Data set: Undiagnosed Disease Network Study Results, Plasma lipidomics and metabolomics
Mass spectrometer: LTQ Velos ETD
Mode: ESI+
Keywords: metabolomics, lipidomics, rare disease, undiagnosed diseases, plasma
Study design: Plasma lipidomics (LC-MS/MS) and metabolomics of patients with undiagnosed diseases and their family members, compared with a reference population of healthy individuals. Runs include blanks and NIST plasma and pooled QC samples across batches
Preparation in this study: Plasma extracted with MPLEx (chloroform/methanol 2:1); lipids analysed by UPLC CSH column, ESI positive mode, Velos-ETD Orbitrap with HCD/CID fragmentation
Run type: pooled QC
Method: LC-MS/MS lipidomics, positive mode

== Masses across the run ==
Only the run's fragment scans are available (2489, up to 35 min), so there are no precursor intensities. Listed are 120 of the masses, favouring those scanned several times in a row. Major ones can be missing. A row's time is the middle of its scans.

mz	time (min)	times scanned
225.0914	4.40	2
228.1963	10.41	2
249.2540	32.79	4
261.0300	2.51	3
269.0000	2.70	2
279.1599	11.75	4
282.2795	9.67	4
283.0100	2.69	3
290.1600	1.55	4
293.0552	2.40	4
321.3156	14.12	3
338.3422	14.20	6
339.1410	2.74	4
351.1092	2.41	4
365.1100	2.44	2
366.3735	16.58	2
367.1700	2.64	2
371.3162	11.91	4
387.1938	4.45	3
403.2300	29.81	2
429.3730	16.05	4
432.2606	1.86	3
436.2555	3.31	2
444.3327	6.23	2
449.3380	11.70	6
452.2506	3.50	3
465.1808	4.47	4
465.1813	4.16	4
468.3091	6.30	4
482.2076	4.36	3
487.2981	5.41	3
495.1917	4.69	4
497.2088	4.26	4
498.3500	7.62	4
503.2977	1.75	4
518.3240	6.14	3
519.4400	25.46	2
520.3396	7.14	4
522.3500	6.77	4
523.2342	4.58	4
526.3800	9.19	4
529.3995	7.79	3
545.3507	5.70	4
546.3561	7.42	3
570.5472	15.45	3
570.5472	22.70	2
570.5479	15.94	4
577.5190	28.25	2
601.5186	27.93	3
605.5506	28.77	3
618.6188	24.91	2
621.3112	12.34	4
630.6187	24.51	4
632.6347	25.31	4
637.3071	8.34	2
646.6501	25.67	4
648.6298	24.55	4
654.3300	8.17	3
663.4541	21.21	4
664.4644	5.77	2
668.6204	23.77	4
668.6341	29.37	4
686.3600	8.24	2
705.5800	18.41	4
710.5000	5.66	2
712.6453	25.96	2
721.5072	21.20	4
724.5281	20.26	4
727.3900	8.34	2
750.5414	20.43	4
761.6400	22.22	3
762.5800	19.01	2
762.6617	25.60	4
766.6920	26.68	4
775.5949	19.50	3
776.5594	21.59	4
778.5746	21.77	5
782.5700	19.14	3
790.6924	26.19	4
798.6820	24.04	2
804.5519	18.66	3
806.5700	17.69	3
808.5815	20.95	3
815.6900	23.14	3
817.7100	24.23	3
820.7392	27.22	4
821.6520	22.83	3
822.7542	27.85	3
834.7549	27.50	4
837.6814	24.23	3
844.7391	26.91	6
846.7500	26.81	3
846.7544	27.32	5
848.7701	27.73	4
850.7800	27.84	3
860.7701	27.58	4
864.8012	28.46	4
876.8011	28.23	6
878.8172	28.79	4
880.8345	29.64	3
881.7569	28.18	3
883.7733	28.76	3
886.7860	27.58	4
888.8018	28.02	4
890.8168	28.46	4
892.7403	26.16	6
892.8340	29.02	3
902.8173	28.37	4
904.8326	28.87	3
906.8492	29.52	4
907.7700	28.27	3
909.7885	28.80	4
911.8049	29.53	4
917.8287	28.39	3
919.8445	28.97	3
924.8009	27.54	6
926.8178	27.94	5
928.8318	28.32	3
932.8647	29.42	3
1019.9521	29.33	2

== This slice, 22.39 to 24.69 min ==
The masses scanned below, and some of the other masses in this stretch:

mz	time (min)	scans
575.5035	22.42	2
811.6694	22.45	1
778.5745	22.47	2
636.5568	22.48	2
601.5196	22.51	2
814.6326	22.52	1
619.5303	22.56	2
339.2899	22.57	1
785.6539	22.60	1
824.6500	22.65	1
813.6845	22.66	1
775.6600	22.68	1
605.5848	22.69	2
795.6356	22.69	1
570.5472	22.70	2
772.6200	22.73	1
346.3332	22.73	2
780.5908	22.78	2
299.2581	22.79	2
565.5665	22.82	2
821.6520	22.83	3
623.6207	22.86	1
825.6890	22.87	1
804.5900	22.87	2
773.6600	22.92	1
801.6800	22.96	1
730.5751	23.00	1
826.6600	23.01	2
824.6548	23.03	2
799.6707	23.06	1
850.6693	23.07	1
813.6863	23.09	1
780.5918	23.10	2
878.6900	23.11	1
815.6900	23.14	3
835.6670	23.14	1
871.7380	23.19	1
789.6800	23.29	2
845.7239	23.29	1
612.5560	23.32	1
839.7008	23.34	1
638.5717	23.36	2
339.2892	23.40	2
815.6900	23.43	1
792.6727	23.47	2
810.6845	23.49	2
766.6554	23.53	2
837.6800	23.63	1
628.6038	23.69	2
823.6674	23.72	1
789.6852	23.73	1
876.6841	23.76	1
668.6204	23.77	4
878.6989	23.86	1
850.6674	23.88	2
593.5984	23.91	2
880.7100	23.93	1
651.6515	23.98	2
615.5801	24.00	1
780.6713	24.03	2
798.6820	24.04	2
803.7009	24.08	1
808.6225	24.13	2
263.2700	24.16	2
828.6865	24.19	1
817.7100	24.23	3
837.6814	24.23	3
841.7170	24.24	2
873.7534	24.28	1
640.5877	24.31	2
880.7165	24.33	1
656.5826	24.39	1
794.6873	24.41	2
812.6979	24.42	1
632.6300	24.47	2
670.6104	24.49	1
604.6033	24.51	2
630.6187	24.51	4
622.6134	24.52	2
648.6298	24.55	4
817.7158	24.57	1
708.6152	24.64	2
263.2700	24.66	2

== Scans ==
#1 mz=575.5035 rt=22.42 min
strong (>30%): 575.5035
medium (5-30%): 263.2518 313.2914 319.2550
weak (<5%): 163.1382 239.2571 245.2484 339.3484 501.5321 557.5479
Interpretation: Composition C37H67O4+; not identified further. This scan alone may not settle the call.

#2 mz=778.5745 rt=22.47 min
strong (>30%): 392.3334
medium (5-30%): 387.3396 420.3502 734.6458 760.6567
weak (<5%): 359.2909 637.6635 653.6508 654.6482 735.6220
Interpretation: Composition C45H81NO7P+; not identified further. Class: Glycerophospholipids. This scan alone may not settle the call.
Peak assignments:
- m/z 392.3334 C28H42N+

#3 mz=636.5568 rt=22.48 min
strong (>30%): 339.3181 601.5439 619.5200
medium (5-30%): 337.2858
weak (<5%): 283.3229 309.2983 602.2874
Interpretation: Tentative composition C39H74NO5+.

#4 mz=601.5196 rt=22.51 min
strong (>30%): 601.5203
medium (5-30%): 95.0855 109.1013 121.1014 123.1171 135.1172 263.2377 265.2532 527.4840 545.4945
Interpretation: Tentative composition C39H69O4+.
Peak assignments:
- m/z 95.0855 C7H11+
- m/z 109.1013 C8H13+
- m/z 121.1014 C9H13+
- m/z 123.1171 C9H15+
- m/z 135.1172 C10H15+
- m/z 263.2377 C18H31O+
- m/z 265.2532 C18H33O+
- m/z 527.4840 C36H63O2+ loss of C3H6O2
- m/z 545.4945 C36H65O3+ loss of C3H4O
- m/z 601.5203 precursor

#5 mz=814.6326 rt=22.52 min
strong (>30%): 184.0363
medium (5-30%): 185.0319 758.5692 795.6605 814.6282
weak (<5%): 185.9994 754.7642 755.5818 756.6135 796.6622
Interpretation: C46H89NO8P+; most likely C46H88NO8P as [M+H]+. No structure assigned. Class: Glycerophospholipids.
Peak assignments:
- m/z 184.0363 C4H11NO5P+
- m/z 758.5692 C42H81NO8P+ loss of C4H8
- m/z 814.6282 precursor

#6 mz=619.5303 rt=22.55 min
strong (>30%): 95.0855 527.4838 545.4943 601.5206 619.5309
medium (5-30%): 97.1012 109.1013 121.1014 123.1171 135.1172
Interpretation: C39H71O5+; most likely C39H70O5 as [M+H]+. No structure assigned.
Peak assignments:
- m/z 95.0855 C7H11+
- m/z 97.1012 C7H13+
- m/z 109.1013 C8H13+
- m/z 121.1014 C9H13+
- m/z 123.1171 C9H15+
- m/z 135.1172 C10H15+
- m/z 527.4838 C36H63O2+ loss of C3H8O3
- m/z 545.4943 C36H65O3+ loss of C3H6O2
- m/z 601.5206 C39H69O4+ loss of H2O
- m/z 619.5309 precursor

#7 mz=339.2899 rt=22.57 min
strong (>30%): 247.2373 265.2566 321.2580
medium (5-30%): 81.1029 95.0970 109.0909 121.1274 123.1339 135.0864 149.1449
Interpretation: Tentative composition C21H39O3+. This scan alone may not settle the call.

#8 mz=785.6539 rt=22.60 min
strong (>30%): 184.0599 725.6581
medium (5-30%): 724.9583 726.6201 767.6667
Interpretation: Composition C45H90N2O6P+; not identified further.

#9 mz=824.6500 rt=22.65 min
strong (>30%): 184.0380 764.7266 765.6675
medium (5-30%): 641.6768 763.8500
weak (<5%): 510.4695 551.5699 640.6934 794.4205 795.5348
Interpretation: Tentative composition C48H91NO7P+. This scan alone may not settle the call.

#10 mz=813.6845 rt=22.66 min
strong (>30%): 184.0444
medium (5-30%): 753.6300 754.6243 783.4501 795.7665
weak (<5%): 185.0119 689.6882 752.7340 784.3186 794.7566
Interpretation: Likely the lipid SM 42:2;O2 (C47H93N2O6P, [M+H]+).
Peak assignments:
- m/z 753.6300 C44H86N2O5P+ loss of C3H8O

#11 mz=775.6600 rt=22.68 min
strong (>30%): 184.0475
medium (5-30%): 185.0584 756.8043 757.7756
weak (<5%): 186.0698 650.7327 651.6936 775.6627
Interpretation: Tentative composition C44H90N2O6P+. The selected precursor is its M+2 isotope peak.

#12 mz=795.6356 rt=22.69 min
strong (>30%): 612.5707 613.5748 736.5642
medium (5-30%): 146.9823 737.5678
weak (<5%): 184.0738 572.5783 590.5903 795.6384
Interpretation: C44H89N2NaO6P+; most likely C44H89N2O6P as [M+Na]+. No structure assigned. Class: Sphingolipids.
Peak assignments:
- m/z 146.9823 C2H5NaO4P+
- m/z 736.5642 C41H80NNaO6P+ loss of C3H9N
- m/z 795.6384 precursor

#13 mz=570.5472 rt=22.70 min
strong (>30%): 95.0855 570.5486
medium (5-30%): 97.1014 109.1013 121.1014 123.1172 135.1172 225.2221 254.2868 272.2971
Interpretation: By mass alone: 135.1172 C10H15+, 123.1172 C9H15+, 121.1014 C9H13+, 109.1013 C8H13+, 97.1014 C7H13+, 95.0855 C7H11+. No formula scored well. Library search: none.

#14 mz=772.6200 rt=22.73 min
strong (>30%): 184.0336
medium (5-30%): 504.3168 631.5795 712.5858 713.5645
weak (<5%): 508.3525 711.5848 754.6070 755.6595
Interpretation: Composition C44H87NO7P+; not identified further. This scan alone may not settle the call. Some main peaks are unassigned, so the spectrum may be mixed.

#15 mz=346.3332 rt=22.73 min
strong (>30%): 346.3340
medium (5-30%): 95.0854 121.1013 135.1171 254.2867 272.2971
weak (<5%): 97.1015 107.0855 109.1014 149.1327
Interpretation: By mass alone: 135.1171 C10H15+, 121.1013 C9H13+, 109.1014 C8H13+, 107.0855 C8H11+, 97.1015 C7H13+, 95.0854 C7H11+. Candidate ion formulas, none certain: C20H44NO3+, score 0.21. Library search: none.

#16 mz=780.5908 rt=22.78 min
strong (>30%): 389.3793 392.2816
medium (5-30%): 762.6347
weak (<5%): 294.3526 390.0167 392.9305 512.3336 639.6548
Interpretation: Tentative composition C45H83NO7P+. This scan alone may not settle the call.
Peak assignments:
- m/z 389.3793 C27H49O+
- m/z 392.2816 C23H38NO4+

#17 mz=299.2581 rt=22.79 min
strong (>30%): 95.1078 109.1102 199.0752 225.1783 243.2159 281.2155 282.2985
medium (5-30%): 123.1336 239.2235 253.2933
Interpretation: Composition C18H35O3+; not identified further. This scan alone may not settle the call.

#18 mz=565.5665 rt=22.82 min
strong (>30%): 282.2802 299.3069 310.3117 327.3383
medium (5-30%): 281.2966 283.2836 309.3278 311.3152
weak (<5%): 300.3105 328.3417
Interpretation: Likely N-[2-(hexadecanoylamino)ethyl]octadecanamide, CCCCCCCCCCCCCCCCCC(=O)NCCNC(=O)CCCCCCCCCCCCCCC or a close isomer (C36H72N2O2, [M+H]+). Class: Fatty Acyls.
Peak assignments:
- m/z 281.2966 C18H37N2+
- m/z 282.2802 C18H36NO+
- m/z 299.3069 C18H39N2O+
- m/z 309.3278 C20H41N2+
- m/z 310.3117 C20H40NO+
- m/z 327.3383 C20H43N2O+

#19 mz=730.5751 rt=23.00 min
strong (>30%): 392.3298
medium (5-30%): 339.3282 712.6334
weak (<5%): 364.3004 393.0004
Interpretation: C41H81NO7P+; most likely C41H80NO7P as [M+H]+. No structure assigned. This scan alone may not settle the call.

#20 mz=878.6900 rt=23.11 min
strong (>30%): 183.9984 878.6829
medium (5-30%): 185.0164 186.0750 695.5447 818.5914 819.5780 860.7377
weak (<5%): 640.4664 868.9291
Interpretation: Tentative composition C52H95NO7P+. The selected precursor is its M+2 isotope peak.

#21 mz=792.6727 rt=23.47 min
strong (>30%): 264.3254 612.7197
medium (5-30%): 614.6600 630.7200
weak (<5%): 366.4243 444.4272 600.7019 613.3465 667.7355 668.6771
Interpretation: Composition C48H90NO7+; not identified further. This scan alone may not settle the call. Some main peaks are unassigned, so the spectrum may be mixed.

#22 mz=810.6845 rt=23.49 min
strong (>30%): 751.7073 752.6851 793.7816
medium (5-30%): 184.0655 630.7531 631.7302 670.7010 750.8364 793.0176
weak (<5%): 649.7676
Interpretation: Tentative composition C48H92NO8+. This scan alone may not settle the call. Some main peaks are unassigned, so the spectrum may be mixed.

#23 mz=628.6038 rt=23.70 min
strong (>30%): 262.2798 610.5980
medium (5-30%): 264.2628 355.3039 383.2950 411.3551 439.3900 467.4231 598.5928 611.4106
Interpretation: Composition C42H78NO2+; not identified further. This scan alone may not settle the call.

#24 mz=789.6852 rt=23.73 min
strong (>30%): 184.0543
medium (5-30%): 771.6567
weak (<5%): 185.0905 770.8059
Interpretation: Tentative composition C45H94N2O6P+. This scan alone may not settle the call. Some main peaks are unassigned, so the spectrum may be mixed.

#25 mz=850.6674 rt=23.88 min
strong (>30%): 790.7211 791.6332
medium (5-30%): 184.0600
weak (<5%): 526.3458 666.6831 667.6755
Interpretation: Likely the lipid PC O-42:5 (C50H92NO7P, [M+H]+). This scan alone may not settle the call.
Peak assignments:
- m/z 184.0600 C8H10NO4+
- m/z 667.6755 C47H87O+
- m/z 791.6332 C48H88O6P+ loss of C2H5NO

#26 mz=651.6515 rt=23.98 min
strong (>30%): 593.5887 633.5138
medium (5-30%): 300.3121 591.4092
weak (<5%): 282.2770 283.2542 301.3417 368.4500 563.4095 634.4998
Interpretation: Likely inorganic or metal-containing ion. This scan alone may not settle the call.

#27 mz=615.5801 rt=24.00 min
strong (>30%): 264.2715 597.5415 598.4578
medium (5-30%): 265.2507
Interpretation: Composition C38H76N2NaO2+; not identified further. Another ion of the same compound would help confirm this.

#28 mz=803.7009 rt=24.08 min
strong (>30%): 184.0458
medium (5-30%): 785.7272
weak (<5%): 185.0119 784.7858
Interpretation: Tentative composition C46H96N2O6P+. This scan alone may not settle the call. Some main peaks are unassigned, so the spectrum may be mixed.

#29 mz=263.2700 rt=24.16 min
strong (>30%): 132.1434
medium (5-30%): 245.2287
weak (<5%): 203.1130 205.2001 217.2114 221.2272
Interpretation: Tentative composition C14H35N2O2+. This scan alone may not settle the call. Some main peaks are unassigned, so the spectrum may be mixed.

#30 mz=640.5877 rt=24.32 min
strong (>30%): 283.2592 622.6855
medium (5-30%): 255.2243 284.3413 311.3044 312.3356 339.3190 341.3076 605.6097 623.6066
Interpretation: Tentative composition C39H78NO5+. Some main peaks are unassigned, so the spectrum may be mixed.

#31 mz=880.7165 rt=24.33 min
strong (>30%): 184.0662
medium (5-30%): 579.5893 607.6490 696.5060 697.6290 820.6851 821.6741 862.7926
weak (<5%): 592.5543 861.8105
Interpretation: Tentative composition C52H99NO7P+. This scan alone may not settle the call.

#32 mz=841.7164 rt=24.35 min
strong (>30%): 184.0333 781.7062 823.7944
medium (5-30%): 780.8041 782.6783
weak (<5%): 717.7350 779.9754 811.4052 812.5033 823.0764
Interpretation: Tentative composition C49H98N2O6P+. This scan alone may not settle the call.

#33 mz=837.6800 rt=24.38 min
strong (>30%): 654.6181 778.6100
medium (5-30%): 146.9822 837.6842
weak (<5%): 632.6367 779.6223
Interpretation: Likely the lipid SM 42:1;O2 (C47H95N2O6P, [M+Na]+).
Peak assignments:
- m/z 146.9822 C2H5NaO4P+
- m/z 778.6100 C44H86NNaO6P+ loss of C3H9N
- m/z 837.6842 precursor

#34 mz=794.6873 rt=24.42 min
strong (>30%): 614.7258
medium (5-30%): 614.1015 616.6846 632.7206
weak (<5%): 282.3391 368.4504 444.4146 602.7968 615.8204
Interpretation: Composition C48H92NO7+; not identified further. This scan alone may not settle the call. Some main peaks are unassigned, so the spectrum may be mixed.

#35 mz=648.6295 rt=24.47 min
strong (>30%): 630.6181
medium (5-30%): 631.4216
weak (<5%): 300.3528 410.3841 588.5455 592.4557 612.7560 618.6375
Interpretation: Tentative composition C42H82NO3+. Class: Sphingolipids.
Peak assignments:
- m/z 630.6181 C42H80NO2+ loss of H2O

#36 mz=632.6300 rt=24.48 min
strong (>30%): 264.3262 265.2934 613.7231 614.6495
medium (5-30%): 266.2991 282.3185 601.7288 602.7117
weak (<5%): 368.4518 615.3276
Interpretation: Likely inorganic or metal-containing ion. This scan alone may not settle the call.

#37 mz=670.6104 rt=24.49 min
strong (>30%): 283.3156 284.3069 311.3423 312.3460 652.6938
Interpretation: Tentative composition C42H81NNaO3+. Another ion of the same compound would help confirm this.

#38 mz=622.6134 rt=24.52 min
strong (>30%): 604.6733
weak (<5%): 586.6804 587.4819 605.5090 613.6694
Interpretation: Tentative composition C40H80NO3+. Some main peaks are unassigned, so the spectrum may be mixed.

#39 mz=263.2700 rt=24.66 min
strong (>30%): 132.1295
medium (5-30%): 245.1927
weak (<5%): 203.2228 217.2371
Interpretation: Tentative composition C14H35N2O2+. This scan alone may not settle the call. Some main peaks are unassigned, so the spectrum may be mixed.

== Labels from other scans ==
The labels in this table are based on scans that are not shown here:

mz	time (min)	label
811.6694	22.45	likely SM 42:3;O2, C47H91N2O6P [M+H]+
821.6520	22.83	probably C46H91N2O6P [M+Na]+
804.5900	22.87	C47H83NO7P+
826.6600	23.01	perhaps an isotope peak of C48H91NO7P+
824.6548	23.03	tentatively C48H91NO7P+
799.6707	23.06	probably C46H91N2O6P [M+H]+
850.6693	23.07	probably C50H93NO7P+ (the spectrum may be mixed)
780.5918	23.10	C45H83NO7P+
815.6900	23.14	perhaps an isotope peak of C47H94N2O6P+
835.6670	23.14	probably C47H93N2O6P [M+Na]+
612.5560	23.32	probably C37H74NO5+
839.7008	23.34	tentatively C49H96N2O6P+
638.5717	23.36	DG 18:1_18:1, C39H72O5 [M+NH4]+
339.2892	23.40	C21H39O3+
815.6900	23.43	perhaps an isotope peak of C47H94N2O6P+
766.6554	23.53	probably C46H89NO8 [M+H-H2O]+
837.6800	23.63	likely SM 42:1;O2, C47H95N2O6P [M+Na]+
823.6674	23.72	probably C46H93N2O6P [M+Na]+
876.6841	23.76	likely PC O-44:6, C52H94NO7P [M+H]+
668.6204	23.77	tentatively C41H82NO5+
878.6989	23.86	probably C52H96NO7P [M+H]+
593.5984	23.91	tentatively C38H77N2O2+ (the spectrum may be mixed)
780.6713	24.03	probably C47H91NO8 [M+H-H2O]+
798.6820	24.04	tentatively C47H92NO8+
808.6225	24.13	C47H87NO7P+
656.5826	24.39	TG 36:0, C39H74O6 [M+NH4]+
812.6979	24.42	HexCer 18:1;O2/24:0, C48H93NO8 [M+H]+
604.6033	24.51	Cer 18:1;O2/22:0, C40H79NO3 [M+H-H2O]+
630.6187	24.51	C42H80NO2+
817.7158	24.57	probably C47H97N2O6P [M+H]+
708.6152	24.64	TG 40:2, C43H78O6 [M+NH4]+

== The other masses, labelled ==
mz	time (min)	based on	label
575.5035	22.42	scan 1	probably C37H67O4+
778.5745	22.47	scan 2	probably C45H81NO7P+
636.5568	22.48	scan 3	tentatively C39H74NO5+
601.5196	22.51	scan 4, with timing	probably [M+H-H2O]+ of the molecule that gives 619.5303 (C39H70O5)
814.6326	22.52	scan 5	probably C46H88NO8P [M+H]+
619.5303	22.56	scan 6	probably C39H70O5 [M+H]+
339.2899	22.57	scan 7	tentatively C21H39O3+
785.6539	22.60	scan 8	probably C45H90N2O6P+
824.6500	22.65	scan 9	tentatively C48H91NO7P+
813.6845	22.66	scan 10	likely SM 42:2;O2, C47H93N2O6P [M+H]+
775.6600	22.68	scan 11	perhaps an isotope peak of C44H90N2O6P+
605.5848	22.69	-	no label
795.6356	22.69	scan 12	probably C44H89N2O6P [M+Na]+
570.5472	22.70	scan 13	no label
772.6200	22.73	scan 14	probably C44H87NO7P+ (the spectrum may be mixed)
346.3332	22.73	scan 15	no label
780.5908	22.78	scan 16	tentatively C45H83NO7P+
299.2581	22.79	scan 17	probably C18H35O3+
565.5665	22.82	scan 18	likely N-[2-(hexadecanoylamino)ethyl]octadecanamide or an isomer, C36H72N2O2 [M+H]+, usually a lab contaminant
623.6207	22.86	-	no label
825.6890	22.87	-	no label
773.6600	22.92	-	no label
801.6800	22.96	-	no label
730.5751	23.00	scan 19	probably C41H80NO7P [M+H]+
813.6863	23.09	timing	probably [M+H]+ of the molecule that gives 835.6670 (C47H93N2O6P)
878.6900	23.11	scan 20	perhaps an isotope peak of C52H95NO7P+
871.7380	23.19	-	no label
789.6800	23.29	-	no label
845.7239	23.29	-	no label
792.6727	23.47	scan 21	probably C48H90NO7+ (the spectrum may be mixed)
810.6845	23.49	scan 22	tentatively C48H92NO8+ (the spectrum may be mixed)
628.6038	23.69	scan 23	probably C42H78NO2+
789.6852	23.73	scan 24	tentatively C45H94N2O6P+ (the spectrum may be mixed)
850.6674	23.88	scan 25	likely PC O-42:5, C50H92NO7P [M+H]+
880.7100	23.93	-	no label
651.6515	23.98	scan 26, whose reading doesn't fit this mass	no label
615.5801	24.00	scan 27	probably C38H76N2NaO2+
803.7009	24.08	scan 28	tentatively C46H96N2O6P+ (the spectrum may be mixed)
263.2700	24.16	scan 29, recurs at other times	tentatively C14H35N2O2+ (the spectrum may be mixed) (perhaps background, or a peak's tail)
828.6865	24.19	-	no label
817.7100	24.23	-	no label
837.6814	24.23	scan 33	likely SM 42:1;O2, C47H95N2O6P [M+Na]+
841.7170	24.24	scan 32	tentatively C49H98N2O6P+
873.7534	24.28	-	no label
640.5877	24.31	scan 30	tentatively C39H78NO5+ (the spectrum may be mixed)
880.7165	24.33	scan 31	tentatively C52H99NO7P+
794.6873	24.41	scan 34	probably C48H92NO7+ (the spectrum may be mixed)
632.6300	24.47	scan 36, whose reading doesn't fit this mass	no label
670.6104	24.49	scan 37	tentatively C42H81NNaO3+
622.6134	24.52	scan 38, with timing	probably [M+H]+ of the molecule that gives 604.6033 (Cer 18:1;O2/22:0)
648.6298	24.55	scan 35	tentatively C42H82NO3+
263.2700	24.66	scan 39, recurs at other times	tentatively C14H35N2O2+ (the spectrum may be mixed) (perhaps background, or a peak's tail)

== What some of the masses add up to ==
- At 22.56 min, 2 masses probably come from one molecule, C39H70O5: 619.5303 [M+H]+ and 601.5196 [M+H-H2O]+.
- At 23.14 min, 2 masses probably come from one molecule, C47H93N2O6P: 835.6670 [M+Na]+ and 813.6863 [M+H]+.
- At 24.51 min, 2 masses probably come from one molecule, Cer 18:1;O2/22:0 (C40H79NO3): 604.6033 [M+H-H2O]+ and 622.6134 [M+H]+.